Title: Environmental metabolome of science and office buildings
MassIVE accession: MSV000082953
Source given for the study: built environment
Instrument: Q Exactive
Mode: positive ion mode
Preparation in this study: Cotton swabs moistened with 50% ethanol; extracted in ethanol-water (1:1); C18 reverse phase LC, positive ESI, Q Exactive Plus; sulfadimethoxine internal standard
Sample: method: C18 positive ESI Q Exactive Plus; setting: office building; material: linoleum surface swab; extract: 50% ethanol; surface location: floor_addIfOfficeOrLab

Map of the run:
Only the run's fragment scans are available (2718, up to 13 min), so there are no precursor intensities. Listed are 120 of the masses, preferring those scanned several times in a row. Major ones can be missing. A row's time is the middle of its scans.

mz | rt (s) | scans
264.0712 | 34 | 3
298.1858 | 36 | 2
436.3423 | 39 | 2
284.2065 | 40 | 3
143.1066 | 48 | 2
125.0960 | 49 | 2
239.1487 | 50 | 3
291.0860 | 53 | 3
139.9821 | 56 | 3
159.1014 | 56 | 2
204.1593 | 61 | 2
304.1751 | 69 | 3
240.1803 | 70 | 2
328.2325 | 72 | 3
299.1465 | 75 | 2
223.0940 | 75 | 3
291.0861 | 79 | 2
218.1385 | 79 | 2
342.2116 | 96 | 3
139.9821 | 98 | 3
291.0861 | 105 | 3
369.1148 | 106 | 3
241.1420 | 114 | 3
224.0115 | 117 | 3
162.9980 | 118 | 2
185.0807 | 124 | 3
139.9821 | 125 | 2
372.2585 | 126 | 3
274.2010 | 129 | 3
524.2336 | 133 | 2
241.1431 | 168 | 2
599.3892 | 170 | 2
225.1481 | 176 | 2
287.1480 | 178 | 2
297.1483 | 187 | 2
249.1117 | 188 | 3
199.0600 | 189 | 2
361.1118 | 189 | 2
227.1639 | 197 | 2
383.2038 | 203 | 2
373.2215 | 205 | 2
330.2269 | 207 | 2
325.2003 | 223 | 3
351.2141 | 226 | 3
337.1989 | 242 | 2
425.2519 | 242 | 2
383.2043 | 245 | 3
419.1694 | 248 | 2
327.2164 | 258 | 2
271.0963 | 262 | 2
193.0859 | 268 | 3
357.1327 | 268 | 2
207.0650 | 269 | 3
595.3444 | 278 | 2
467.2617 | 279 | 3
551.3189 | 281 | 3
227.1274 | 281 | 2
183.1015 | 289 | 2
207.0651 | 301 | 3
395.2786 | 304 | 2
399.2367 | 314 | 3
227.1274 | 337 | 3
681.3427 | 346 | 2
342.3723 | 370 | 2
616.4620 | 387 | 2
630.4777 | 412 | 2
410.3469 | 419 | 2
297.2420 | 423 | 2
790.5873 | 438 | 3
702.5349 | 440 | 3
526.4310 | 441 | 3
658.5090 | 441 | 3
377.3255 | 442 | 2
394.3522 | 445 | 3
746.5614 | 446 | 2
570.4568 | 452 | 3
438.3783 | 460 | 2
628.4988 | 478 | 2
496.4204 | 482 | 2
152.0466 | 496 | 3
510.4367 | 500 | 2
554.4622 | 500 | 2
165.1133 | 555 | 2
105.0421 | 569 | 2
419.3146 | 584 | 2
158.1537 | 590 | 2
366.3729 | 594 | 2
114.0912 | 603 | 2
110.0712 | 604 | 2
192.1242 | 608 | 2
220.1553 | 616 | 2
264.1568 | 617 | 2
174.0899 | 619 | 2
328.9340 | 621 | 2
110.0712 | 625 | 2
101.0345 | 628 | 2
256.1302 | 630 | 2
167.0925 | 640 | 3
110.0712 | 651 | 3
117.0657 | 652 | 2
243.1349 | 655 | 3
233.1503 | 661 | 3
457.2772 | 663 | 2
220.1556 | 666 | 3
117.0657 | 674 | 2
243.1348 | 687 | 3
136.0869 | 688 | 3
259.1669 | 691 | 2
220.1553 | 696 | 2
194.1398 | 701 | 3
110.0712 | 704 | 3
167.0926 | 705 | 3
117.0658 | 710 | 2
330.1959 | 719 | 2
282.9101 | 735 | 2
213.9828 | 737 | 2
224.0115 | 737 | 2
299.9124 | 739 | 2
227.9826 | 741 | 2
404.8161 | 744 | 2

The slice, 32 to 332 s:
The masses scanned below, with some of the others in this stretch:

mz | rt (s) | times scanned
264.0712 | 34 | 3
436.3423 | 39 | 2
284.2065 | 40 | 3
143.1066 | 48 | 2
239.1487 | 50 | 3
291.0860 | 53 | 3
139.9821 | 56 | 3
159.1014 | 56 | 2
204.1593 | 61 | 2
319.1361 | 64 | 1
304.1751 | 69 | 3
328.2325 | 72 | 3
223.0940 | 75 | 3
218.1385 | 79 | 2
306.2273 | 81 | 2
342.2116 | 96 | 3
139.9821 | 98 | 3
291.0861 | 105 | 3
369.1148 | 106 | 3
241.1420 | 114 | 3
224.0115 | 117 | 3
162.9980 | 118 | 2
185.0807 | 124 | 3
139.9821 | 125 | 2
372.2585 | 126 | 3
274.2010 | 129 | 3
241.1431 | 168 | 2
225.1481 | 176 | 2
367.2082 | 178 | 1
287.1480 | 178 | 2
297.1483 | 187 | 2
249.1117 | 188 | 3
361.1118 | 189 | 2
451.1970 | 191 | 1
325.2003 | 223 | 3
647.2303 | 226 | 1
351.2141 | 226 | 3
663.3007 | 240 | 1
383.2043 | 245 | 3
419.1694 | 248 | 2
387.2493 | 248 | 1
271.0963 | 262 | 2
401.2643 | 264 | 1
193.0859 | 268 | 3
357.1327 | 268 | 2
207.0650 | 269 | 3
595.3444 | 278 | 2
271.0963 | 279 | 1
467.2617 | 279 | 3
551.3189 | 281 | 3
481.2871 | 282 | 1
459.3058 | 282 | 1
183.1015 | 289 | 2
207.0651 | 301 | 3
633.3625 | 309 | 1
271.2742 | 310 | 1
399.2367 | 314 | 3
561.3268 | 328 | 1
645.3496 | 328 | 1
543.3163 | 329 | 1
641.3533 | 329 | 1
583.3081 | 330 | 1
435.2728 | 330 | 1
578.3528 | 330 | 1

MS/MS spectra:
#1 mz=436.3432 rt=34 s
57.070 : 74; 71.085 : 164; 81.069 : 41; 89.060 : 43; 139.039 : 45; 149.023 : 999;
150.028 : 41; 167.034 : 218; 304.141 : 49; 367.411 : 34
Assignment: C26H46NO4+; most likely C26H42O4 as [M+NH4]+. No structure assigned.
Candidates for C26H42O4 [M+NH4]+, with the chance of each:
  Dinonyl phthalate, CCCCCCCCCOC(=O)c1ccccc1C(=O)OCCCCCCCCC (11%)
  Octyl decyl phthalate, CCCCCCCCCCOC(=O)c1ccccc1C(=O)OCCCCCCCC (5%)
  1-O-heptyl 2-O-undecyl benzene-1,2-dicarboxylate, CCCCCCCCCCCOC(=O)c1ccccc1C(=O)OCCCCCCC (4%)
  bis(2-ethylheptyl) benzene-1,2-dicarboxylate, CCCCCC(CC)COC(=O)c1ccccc1C(=O)OCC(CC)CCCCC (3%)
  other (77%)
Annotated peaks:
  167.034 = C8H7O4+
  149.023 = C8H5O3+
  139.039 = C7H7O3+
  81.069 = C6H9+
  71.085 = C5H11+
  57.070 = C4H9+

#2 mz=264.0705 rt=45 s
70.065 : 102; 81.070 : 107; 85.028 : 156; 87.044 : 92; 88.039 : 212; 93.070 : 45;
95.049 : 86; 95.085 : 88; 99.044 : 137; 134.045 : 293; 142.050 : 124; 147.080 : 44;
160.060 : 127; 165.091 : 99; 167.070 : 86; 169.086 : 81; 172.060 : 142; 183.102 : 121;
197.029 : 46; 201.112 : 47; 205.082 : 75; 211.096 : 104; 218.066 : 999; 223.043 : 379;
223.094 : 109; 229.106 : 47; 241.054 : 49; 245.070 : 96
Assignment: Ion formula C9H14NO8+; adduct and structure open.
Annotated peaks:
  218.066 = C8H12NO6+ loss of CH2O2
  197.029 = C5H9O8+ loss of C4H5N
  172.060 = C7H10NO4+ loss of C2H4O4
  160.060 = C6H10NO4+
  142.050 = C6H8NO3+
  134.045 = C4H8NO4+
  99.044 = C5H7O2+
  95.085 = C7H11+
  95.049 = C6H7O+
  93.070 = C7H9+
  88.039 = C3H6NO2+
  87.044 = C4H7O2+
  85.028 = C4H5O2+
  81.070 = C6H9+
  70.065 = C4H8N+

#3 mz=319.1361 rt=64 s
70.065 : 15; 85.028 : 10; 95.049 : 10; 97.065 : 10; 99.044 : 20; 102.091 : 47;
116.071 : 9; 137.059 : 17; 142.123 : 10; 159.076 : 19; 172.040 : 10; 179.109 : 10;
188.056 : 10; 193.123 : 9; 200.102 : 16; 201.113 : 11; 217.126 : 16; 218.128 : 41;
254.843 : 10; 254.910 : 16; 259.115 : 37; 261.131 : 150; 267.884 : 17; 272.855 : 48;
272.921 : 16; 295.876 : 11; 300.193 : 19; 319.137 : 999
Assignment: Ion formula probably C12H24NaO8+.

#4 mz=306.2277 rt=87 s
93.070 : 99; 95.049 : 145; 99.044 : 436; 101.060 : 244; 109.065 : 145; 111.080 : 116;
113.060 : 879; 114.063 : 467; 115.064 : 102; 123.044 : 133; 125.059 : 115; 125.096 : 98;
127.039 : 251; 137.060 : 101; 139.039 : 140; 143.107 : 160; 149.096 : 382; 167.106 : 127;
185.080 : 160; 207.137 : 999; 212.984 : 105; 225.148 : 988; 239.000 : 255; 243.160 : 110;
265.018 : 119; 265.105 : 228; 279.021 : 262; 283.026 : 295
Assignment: Ion formula probably C15H32NO5+. This spectrum alone may not be enough to confirm it.
Annotated peaks:
  225.148 = C13H21O3+
  207.137 = C13H19O2+
  167.106 = C10H15O2+
  149.096 = C10H13O+
  143.107 = C8H15O2+
  139.039 = C7H7O3+
  137.060 = C8H9O2+
  127.039 = C6H7O3+
  125.096 = C8H13O+
  125.059 = C7H9O2+
  123.044 = C7H7O2+
  113.060 = C6H9O2+
  111.080 = C7H11O+
  109.065 = C7H9O+
  101.060 = C5H9O2+
  99.044 = C5H7O2+
  95.049 = C6H7O+
  93.070 = C7H9+

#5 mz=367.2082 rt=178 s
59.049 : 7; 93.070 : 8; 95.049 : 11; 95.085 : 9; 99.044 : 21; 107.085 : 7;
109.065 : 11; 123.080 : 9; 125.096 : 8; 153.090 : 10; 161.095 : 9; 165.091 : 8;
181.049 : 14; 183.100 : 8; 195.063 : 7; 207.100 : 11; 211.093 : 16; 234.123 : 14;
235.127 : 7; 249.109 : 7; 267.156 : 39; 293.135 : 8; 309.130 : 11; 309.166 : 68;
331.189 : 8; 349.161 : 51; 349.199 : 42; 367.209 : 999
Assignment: C18H32NaO6+; most likely C18H32O6 as [M+Na]+. No structure assigned.
Annotated peaks:
  367.209 = C18H32NaO6+ (precursor)
  349.199 = C18H30NaO5+ loss of H2O
  309.130 = C14H22NaO6+ loss of C4H10
  293.135 = C14H22NaO5+ loss of C4H10O
  267.156 = C13H24NaO4+
  249.109 = C12H18NaO4+
  211.093 = C9H16NaO4+
  207.100 = C10H16NaO3+
  195.063 = C8H12NaO4+
  181.049 = C9H9O4+
  165.091 = C10H13O2+
  161.095 = C11H13O+
  153.090 = C9H13O2+
  125.096 = C8H13O+
  123.080 = C8H11O+
  109.065 = C7H9O+
  107.085 = C8H11+
  99.044 = C5H7O2+
  95.085 = C7H11+
  95.049 = C6H7O+
  93.070 = C7H9+
  59.049 = C3H7O+

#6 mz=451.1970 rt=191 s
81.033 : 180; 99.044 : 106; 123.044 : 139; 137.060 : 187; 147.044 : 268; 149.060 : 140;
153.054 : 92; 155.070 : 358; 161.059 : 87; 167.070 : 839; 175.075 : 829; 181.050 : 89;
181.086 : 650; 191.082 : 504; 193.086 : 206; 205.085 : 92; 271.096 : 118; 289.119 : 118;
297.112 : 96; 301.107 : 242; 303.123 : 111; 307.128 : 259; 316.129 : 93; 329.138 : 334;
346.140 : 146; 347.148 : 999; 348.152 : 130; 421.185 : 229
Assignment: C23H31O9+; most likely C23H30O9 as [M+H]+. No structure assigned.
Annotated peaks:
  421.185 = C22H29O8+ loss of CH2O
  347.148 = C19H23O6+
  346.140 = C19H22O6+•
  329.138 = C19H21O5+
  303.123 = C17H19O5+
  301.107 = C17H17O5+
  271.096 = C16H15O4+
  205.085 = C12H13O3+
  193.086 = C11H13O3+
  181.086 = C10H13O3+
  181.050 = C9H9O4+
  175.075 = C11H11O2+
  167.070 = C9H11O3+
  161.059 = C10H9O2+
  155.070 = C8H11O3+
  153.054 = C8H9O3+
  149.060 = C9H9O2+
  147.044 = C9H7O2+
  137.060 = C8H9O2+
  123.044 = C7H7O2+
  99.044 = C5H7O2+
  81.033 = C5H5O+

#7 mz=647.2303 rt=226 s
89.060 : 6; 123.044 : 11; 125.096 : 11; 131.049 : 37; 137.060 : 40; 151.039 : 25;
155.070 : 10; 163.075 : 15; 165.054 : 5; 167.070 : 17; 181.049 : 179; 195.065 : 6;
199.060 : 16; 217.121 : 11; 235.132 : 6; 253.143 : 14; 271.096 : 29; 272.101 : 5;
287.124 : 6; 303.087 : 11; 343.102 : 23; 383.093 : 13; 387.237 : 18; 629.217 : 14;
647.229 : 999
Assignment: C30H40NaO14+; most likely C30H40O14 as [M+Na]+. No structure assigned.
Candidates for C30H40O14 [M+Na]+, with the chance of each:
  COc1cc(C(=O)OCC2OC(OC3CC4(C)COC(C)(C3)C4(O)C=CC(C)=CC(=O)O)C(O)C(O)C2O)cc(OC)c1O (40%)
  other (60%)
Annotated peaks:
  647.229 = C30H40NaO14+ (precursor)
  387.237 = C20H35O7+
  383.093 = C15H20NaO10+
  343.102 = C15H19O9+
  303.087 = C16H15O6+
  271.096 = C16H15O4+
  253.143 = C14H21O4+
  217.121 = C14H17O2+
  199.060 = C9H11O5+
  181.049 = C9H9O4+
  167.070 = C9H11O3+
  163.075 = C10H11O2+
  155.070 = C8H11O3+
  151.039 = C8H7O3+
  137.060 = C8H9O2+
  131.049 = C9H7O+
  125.096 = C8H13O+
  123.044 = C7H7O2+

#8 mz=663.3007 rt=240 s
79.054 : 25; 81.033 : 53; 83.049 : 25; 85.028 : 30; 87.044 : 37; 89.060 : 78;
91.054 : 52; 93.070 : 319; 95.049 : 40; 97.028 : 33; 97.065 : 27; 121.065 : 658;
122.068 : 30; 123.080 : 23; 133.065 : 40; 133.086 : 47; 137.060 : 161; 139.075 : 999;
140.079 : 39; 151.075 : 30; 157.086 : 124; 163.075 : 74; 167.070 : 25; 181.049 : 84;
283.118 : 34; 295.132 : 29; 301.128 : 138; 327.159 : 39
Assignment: Ion formula C34H47O13+; adduct and structure open.
Annotated peaks:
  301.128 = C14H21O7+
  181.049 = C9H9O4+
  163.075 = C10H11O2+
  157.086 = C8H13O3+
  139.075 = C8H11O2+
  137.060 = C8H9O2+
  133.086 = C6H13O3+
  121.065 = C8H9O+
  95.049 = C6H7O+
  93.070 = C7H9+
  91.054 = C7H7+
  89.060 = C4H9O2+
  81.033 = C5H5O+

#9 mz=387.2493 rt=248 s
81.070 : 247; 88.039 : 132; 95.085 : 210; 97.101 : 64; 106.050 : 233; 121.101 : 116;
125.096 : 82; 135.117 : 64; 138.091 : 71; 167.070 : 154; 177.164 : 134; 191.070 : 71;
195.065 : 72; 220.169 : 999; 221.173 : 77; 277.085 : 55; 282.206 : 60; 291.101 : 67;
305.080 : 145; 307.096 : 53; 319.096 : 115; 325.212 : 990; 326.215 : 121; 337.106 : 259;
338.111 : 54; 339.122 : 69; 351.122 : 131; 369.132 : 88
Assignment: Tentatively O=C(NC1CCC(CC2CCC(NC(=O)OCCO)CC2)CC1)OCCO (C19H34N2O6, [M+H]+).
Candidates for C19H34N2O6 [M+H]+, with the chance of each:
  O=C(NC1CCC(CC2CCC(NC(=O)OCCO)CC2)CC1)OCCO (68%)
  other (32%)
Annotated peaks:
  325.212 = C17H29N2O4+ loss of C2H6O2
  282.206 = C16H28NO3+
  220.169 = C14H22NO+
  195.065 = C10H11O4+
  191.070 = C11H11O3+
  177.164 = C13H21+
  167.070 = C9H11O3+
  138.091 = C8H12NO+
  135.117 = C10H15+
  125.096 = C8H13O+
  121.101 = C9H13+
  106.050 = C3H8NO3+
  97.101 = C7H13+
  95.085 = C7H11+
  88.039 = C3H6NO2+
  81.070 = C6H9+

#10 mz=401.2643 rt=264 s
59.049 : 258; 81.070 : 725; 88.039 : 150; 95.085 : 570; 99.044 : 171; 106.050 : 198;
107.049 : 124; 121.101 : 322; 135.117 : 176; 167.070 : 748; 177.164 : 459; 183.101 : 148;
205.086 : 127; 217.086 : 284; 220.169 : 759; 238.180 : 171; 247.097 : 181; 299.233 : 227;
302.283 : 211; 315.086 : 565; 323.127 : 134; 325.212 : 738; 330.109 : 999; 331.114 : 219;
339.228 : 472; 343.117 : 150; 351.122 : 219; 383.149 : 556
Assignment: By mass alone: 135.117 C10H15+, 121.101 C9H13+, 107.049 C7H7O+, 106.050 C3H8NO3+, 99.044 C5H7O2+, 95.085 C7H11+, 88.039 C3H6NO2+, 81.070 C6H9+, 59.049 C3H7O+.

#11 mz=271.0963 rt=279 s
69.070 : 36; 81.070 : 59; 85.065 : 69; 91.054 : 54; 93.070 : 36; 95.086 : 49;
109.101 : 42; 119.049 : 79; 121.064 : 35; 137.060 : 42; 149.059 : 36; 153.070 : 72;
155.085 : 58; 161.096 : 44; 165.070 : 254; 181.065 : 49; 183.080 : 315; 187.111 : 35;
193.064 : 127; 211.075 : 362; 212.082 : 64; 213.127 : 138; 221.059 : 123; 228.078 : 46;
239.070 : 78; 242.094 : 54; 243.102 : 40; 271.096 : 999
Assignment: C16H15O4+; most likely C16H14O4 as [M+H]+. No structure assigned.
Candidates for C16H14O4 [M+H]+, with the chance of each:
  COc1cc(C=Cc2ccc(O)c(C=O)c2)ccc1O (6%)
  COc1cc(C=Cc2ccc(O)cc2)cc(C=O)c1O (in silico) (5%)
  other (89%)
Annotated peaks:
  271.096 = C16H15O4+ (precursor)
  243.102 = C15H15O3+ loss of CO
  242.094 = C15H14O3+•
  239.070 = C15H11O3+ loss of CH4O
  228.078 = C14H12O3+•
  221.059 = C15H9O2+
  211.075 = C14H11O2+ loss of C2H4O2
  193.064 = C14H9O+ loss of C2H6O3
  187.111 = C13H15O+ loss of C3O3
  183.080 = C13H11O+ loss of C3H4O3
  181.065 = C13H9O+ loss of C3H6O3
  165.070 = C13H9+
  155.085 = C12H11+
  153.070 = C12H9+
  149.059 = C9H9O2+
  137.060 = C8H9O2+
  121.064 = C8H9O+
  119.049 = C8H7O+
  93.070 = C7H9+
  91.054 = C7H7+
  85.065 = C5H9O+
  81.070 = C6H9+
  69.070 = C5H9+

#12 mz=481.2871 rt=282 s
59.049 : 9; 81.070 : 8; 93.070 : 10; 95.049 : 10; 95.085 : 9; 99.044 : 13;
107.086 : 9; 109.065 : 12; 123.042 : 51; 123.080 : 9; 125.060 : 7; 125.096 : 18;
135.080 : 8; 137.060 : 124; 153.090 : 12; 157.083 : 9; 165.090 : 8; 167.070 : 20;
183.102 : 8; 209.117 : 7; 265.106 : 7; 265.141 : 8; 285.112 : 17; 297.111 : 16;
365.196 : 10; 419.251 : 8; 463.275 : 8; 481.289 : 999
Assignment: By mass alone: 137.060 C8H9O2+, 135.080 C9H11O+, 125.096 C8H13O+, 125.060 C7H9O2+, 123.080 C8H11O+, 109.065 C7H9O+, 107.086 C8H11+, 99.044 C5H7O2+, 95.085 C7H11+, 95.049 C6H7O+, 93.070 C7H9+, 81.070 C6H9+, 59.049 C3H7O+. Formula candidates: C23H42N2NaO7+, score 0.14.

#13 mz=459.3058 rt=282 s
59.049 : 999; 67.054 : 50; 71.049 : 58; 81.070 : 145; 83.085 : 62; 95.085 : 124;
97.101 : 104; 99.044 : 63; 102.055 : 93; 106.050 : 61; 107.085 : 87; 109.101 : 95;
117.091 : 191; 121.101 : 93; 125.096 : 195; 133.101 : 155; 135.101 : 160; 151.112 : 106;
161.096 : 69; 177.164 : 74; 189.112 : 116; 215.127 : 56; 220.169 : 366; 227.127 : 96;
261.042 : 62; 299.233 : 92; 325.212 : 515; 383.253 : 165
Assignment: Ion formula probably C23H43N2O7+.
Annotated peaks:
  383.253 = C20H35N2O5+ loss of C3H8O2
  325.212 = C17H29N2O4+
  299.233 = C16H31N2O3+
  227.127 = C12H19O4+
  220.169 = C14H22NO+
  215.127 = C11H19O4+
  189.112 = C9H17O4+
  177.164 = C13H21+
  161.096 = C11H13O+
  151.112 = C10H15O+
  135.101 = C6H15O3+
  133.101 = C10H13+
  125.096 = C8H13O+
  121.101 = C9H13+
  117.091 = C6H13O2+
  109.101 = C8H13+
  107.085 = C8H11+
  106.050 = C3H8NO3+
  102.055 = C4H8NO2+
  99.044 = C5H7O2+
  97.101 = C7H13+
  95.085 = C7H11+
  83.085 = C6H11+
  81.070 = C6H9+
  71.049 = C4H7O+
  67.054 = C5H7+
  59.049 = C3H7O+

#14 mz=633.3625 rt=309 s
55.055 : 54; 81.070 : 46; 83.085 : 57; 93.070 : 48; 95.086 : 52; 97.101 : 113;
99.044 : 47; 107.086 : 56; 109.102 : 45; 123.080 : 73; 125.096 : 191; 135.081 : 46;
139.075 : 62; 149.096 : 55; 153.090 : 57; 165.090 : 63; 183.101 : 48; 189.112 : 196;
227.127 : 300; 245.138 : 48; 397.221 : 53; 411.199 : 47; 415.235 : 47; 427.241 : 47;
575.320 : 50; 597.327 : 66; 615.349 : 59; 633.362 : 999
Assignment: Level 4: C35H52O10 | [M+H]+.
Annotated peaks:
  633.362 = C35H53O10+ (precursor)
  575.320 = C32H47O9+ loss of C3H6O
  397.221 = C21H33O7+
  245.138 = C12H21O5+
  227.127 = C12H19O4+
  189.112 = C9H17O4+
  183.101 = C10H15O3+
  165.090 = C10H13O2+
  153.090 = C9H13O2+
  149.096 = C10H13O+
  139.075 = C8H11O2+
  135.081 = C9H11O+
  125.096 = C8H13O+
  123.080 = C8H11O+
  109.102 = C8H13+
  107.086 = C8H11+
  99.044 = C5H7O2+
  97.101 = C7H13+
  95.086 = C7H11+
  93.070 = C7H9+
  83.085 = C6H11+
  81.070 = C6H9+
  55.055 = C4H7+

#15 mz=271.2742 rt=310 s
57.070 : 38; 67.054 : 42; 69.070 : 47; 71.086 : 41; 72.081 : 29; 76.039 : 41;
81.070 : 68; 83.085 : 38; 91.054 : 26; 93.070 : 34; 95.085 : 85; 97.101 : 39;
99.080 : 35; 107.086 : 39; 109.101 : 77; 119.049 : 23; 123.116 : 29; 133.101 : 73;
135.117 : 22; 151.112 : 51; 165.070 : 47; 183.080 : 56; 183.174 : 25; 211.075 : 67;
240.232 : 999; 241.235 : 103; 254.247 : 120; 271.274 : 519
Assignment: C16H35N2O+; most likely C16H34N2O as [M+H]+. No structure assigned.
Candidates for C16H34N2O [M+H]+, with the chance of each:
  N-[3-(methylamino)propyl]dodecanamide, CCCCCCCCCCCC(=O)NCCCNC (25%)
  other (75%)
Annotated peaks:
  271.274 = C16H35N2O+ (precursor)
  254.247 = C16H32NO+ loss of NH3
  240.232 = C15H30NO+ loss of CH5N
  133.101 = C10H13+
  109.101 = C8H13+
  95.085 = C7H11+
  81.070 = C6H9+
  71.086 = C5H11+
  69.070 = C5H9+
  67.054 = C5H7+

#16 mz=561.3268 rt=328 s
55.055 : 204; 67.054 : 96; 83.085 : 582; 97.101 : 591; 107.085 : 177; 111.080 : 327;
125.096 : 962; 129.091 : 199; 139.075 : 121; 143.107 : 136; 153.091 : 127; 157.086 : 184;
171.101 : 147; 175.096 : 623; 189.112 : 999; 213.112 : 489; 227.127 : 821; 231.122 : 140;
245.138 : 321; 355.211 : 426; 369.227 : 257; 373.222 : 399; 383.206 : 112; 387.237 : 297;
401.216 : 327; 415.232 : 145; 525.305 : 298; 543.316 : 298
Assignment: Ion formula probably C28H49O11+.
Annotated peaks:
  543.316 = C28H47O10+ loss of H2O
  525.305 = C28H45O9+ loss of 2 H2O
  415.232 = C21H35O8+
  401.216 = C20H33O8+
  387.237 = C20H35O7+
  383.206 = C20H31O7+
  373.222 = C19H33O7+
  369.227 = C20H33O6+
  355.211 = C19H31O6+
  245.138 = C12H21O5+
  231.122 = C11H19O5+
  227.127 = C12H19O4+
  213.112 = C11H17O4+
  189.112 = C9H17O4+
  175.096 = C8H15O4+
  171.101 = C9H15O3+
  157.086 = C8H13O3+
  153.091 = C9H13O2+
  143.107 = C8H15O2+
  139.075 = C8H11O2+
  129.091 = C7H13O2+
  125.096 = C8H13O+
  111.080 = C7H11O+
  107.085 = C8H11+
  97.101 = C7H13+
  83.085 = C6H11+
  67.054 = C5H7+
  55.055 = C4H7+

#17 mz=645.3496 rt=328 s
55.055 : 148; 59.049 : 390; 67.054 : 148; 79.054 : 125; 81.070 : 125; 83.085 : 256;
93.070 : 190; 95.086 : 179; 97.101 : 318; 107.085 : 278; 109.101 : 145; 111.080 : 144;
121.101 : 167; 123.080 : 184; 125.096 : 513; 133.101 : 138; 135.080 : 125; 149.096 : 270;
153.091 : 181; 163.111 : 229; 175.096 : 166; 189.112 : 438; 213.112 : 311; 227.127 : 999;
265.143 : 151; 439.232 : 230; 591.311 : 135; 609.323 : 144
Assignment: Ion formula probably C32H53O13+. Another ion of the same compound would help confirm this.
Annotated peaks:
  439.232 = C23H35O8+
  265.143 = C15H21O4+
  227.127 = C12H19O4+
  213.112 = C11H17O4+
  189.112 = C9H17O4+
  175.096 = C8H15O4+
  163.111 = C11H15O+
  153.091 = C9H13O2+
  149.096 = C10H13O+
  135.080 = C9H11O+
  133.101 = C10H13+
  125.096 = C8H13O+
  123.080 = C8H11O+
  121.101 = C9H13+
  111.080 = C7H11O+
  109.101 = C8H13+
  107.085 = C8H11+
  97.101 = C7H13+
  95.086 = C7H11+
  93.070 = C7H9+
  83.085 = C6H11+
  81.070 = C6H9+
  79.054 = C6H7+
  67.054 = C5H7+
  59.049 = C3H7O+
  55.055 = C4H7+

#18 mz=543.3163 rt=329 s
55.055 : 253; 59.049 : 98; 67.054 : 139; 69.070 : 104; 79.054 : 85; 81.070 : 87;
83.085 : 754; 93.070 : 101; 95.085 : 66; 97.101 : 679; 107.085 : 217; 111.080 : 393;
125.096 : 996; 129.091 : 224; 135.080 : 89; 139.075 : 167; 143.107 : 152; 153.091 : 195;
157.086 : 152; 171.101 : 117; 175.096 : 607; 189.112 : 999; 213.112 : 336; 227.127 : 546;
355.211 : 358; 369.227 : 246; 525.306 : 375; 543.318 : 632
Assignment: Ion formula probably C28H47O10+. This scan alone may not settle the call.
Annotated peaks:
  543.318 = C28H47O10+ (precursor)
  525.306 = C28H45O9+ loss of H2O
  369.227 = C20H33O6+
  355.211 = C19H31O6+
  227.127 = C12H19O4+
  213.112 = C11H17O4+
  189.112 = C9H17O4+
  175.096 = C8H15O4+
  171.101 = C9H15O3+
  157.086 = C8H13O3+
  153.091 = C9H13O2+
  143.107 = C8H15O2+
  139.075 = C8H11O2+
  135.080 = C9H11O+
  129.091 = C7H13O2+
  125.096 = C8H13O+
  111.080 = C7H11O+
  107.085 = C8H11+
  97.101 = C7H13+
  95.085 = C7H11+
  93.070 = C7H9+
  83.085 = C6H11+
  81.070 = C6H9+
  79.054 = C6H7+
  69.070 = C5H9+
  67.054 = C5H7+
  59.049 = C3H7O+
  55.055 = C4H7+

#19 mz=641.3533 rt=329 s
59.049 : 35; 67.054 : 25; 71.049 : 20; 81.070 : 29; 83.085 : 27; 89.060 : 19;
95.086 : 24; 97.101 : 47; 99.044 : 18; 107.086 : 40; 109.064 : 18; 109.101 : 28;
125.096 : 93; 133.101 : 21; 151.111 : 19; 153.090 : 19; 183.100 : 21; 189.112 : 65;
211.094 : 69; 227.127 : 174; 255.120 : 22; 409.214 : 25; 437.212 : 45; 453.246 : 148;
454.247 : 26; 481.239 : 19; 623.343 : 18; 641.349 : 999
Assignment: Precursor loses H2O to 623.343. By mass alone: 151.111 C10H15O+, 133.101 C10H13+, 125.096 C8H13O+, 109.101 C8H13+, 109.064 C7H9O+, 107.086 C8H11+, 99.044 C5H7O2+, 97.101 C7H13+, 95.086 C7H11+, 89.060 C4H9O2+, 83.085 C6H11+, 81.070 C6H9+, 71.049 C4H7O+, 67.054 C5H7+, 59.049 C3H7O+.

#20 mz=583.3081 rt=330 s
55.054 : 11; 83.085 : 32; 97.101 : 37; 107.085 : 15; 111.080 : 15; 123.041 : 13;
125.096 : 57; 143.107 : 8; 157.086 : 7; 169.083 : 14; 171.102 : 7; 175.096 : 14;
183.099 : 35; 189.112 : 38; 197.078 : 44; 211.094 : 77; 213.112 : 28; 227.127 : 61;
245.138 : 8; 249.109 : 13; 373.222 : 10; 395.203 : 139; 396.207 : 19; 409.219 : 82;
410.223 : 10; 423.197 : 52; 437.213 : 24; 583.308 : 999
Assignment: Ion formula probably C28H48NaO11+.
Annotated peaks:
  583.308 = C28H48NaO11+ (precursor)
  437.213 = C21H34NaO8+
  423.197 = C20H32NaO8+
  409.219 = C20H34NaO7+
  395.203 = C19H32NaO7+
  373.222 = C19H33O7+
  249.109 = C12H18NaO4+
  245.138 = C12H21O5+
  227.127 = C12H19O4+
  213.112 = C11H17O4+
  211.094 = C9H16NaO4+
  197.078 = C8H14NaO4+
  189.112 = C9H17O4+
  183.099 = C8H16NaO3+
  175.096 = C8H15O4+
  171.102 = C9H15O3+
  169.083 = C7H14NaO3+
  157.086 = C8H13O3+
  143.107 = C8H15O2+
  125.096 = C8H13O+
  123.041 = C5H8NaO2+
  111.080 = C7H11O+
  107.085 = C8H11+
  97.101 = C7H13+
  83.085 = C6H11+
  55.054 = C4H7+

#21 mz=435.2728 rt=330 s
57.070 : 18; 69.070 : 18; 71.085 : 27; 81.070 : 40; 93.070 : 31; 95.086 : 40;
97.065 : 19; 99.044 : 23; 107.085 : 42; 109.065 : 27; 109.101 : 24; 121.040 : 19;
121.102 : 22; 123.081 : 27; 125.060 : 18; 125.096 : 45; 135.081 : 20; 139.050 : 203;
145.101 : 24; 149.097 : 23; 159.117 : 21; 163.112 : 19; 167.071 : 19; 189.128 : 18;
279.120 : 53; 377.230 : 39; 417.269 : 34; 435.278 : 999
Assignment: By mass alone: 145.101 C11H13+, 139.050 C6H7N2O2+, 125.096 C8H13O+, 123.081 C8H11O+, 109.101 C8H13+, 109.065 C7H9O+, 107.085 C8H11+, 99.044 C5H7O2+, 97.065 C6H9O+, 95.086 C7H11+, 93.070 C7H9+, 81.070 C6H9+, 71.085 C5H11+, 69.070 C5H9+, 57.070 C4H9+.

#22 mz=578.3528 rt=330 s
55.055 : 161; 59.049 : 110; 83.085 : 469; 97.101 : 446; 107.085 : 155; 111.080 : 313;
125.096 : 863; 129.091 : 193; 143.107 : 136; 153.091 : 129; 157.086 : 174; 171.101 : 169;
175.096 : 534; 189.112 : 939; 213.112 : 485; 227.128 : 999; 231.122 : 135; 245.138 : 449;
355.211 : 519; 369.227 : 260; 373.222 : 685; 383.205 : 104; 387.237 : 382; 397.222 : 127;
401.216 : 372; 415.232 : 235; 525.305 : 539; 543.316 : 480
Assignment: Ion formula probably C28H52NO11+.
Annotated peaks:
  543.316 = C28H47O10+ loss of H2O + NH3
  525.305 = C28H45O9+ loss of 2 H2O + NH3
  415.232 = C21H35O8+
  401.216 = C20H33O8+
  387.237 = C20H35O7+
  373.222 = C19H33O7+
  369.227 = C20H33O6+
  355.211 = C19H31O6+
  245.138 = C12H21O5+
  231.122 = C11H19O5+
  227.128 = C12H19O4+
  213.112 = C11H17O4+
  189.112 = C9H17O4+
  175.096 = C8H15O4+
  171.101 = C9H15O3+
  157.086 = C8H13O3+
  153.091 = C9H13O2+
  143.107 = C8H15O2+
  129.091 = C7H13O2+
  125.096 = C8H13O+
  111.080 = C7H11O+
  107.085 = C8H11+
  97.101 = C7H13+
  83.085 = C6H11+
  59.049 = C3H7O+
  55.055 = C4H7+

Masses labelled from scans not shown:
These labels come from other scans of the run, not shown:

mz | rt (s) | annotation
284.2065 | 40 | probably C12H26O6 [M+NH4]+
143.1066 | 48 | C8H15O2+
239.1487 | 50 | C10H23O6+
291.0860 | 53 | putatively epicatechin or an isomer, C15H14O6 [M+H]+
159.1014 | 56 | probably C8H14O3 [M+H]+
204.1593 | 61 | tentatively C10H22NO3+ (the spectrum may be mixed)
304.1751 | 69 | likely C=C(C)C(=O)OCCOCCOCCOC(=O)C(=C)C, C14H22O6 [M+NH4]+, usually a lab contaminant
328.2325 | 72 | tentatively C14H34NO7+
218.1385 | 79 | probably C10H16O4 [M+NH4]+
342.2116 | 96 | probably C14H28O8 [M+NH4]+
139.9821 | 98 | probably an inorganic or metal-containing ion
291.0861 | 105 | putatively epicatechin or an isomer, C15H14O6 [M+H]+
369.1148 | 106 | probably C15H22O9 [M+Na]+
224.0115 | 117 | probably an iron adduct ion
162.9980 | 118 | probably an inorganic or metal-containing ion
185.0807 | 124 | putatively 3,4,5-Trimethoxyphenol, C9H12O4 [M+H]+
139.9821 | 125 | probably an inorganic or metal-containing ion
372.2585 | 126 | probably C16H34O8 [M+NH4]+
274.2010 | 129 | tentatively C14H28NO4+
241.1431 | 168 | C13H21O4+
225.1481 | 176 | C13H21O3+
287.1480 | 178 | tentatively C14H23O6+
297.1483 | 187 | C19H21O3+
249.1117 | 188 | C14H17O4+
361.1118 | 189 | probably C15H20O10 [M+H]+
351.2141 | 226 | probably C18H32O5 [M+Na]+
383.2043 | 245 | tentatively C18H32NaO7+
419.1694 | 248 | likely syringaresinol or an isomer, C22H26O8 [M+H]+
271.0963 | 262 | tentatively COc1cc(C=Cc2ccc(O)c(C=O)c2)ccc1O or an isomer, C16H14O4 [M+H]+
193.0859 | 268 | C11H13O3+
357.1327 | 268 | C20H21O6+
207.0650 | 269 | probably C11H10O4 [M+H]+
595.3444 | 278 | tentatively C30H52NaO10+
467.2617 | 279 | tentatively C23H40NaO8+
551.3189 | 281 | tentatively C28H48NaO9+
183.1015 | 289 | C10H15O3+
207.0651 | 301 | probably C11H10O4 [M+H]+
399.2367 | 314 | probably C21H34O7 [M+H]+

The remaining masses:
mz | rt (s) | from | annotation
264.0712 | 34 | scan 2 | C9H14NO8+
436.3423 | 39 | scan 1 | probably C26H42O4 [M+NH4]+
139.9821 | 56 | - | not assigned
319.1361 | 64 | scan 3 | tentatively C12H24NaO8+
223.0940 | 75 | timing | probably [M+Na]+ of the molecule that gives 218.1385 (C10H16O4)
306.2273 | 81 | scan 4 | tentatively C15H32NO5+
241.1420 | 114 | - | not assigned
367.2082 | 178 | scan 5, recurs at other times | probably C18H32O6 [M+Na]+ (perhaps background, or a peak's tail)
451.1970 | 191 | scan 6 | probably C23H30O9 [M+H]+
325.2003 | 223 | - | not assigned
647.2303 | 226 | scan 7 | probably C30H40O14 [M+Na]+
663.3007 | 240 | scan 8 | C34H47O13+
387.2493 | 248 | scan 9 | tentatively O=C(NC1CCC(CC2CCC(NC(=O)OCCO)CC2)CC1)OCCO, C19H34N2O6 [M+H]+, usually a lab contaminant
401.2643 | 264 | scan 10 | not assigned
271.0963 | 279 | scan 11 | probably C16H14O4 [M+H]+
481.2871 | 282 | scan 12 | not assigned
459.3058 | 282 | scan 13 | tentatively C23H43N2O7+
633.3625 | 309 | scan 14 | probably C35H52O10 [M+H]+
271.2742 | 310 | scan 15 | probably C16H34N2O [M+H]+
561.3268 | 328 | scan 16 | tentatively C28H49O11+
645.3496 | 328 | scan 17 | tentatively C32H53O13+
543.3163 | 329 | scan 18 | tentatively C28H47O10+
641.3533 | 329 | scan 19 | not assigned
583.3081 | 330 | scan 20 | tentatively C28H48NaO11+
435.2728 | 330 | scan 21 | not assigned
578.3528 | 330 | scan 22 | tentatively C28H52NO11+

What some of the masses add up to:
- At 79 s, 2 masses probably come from one molecule, C10H16O4: 218.1385 [M+NH4]+ and 223.0940 [M+Na]+.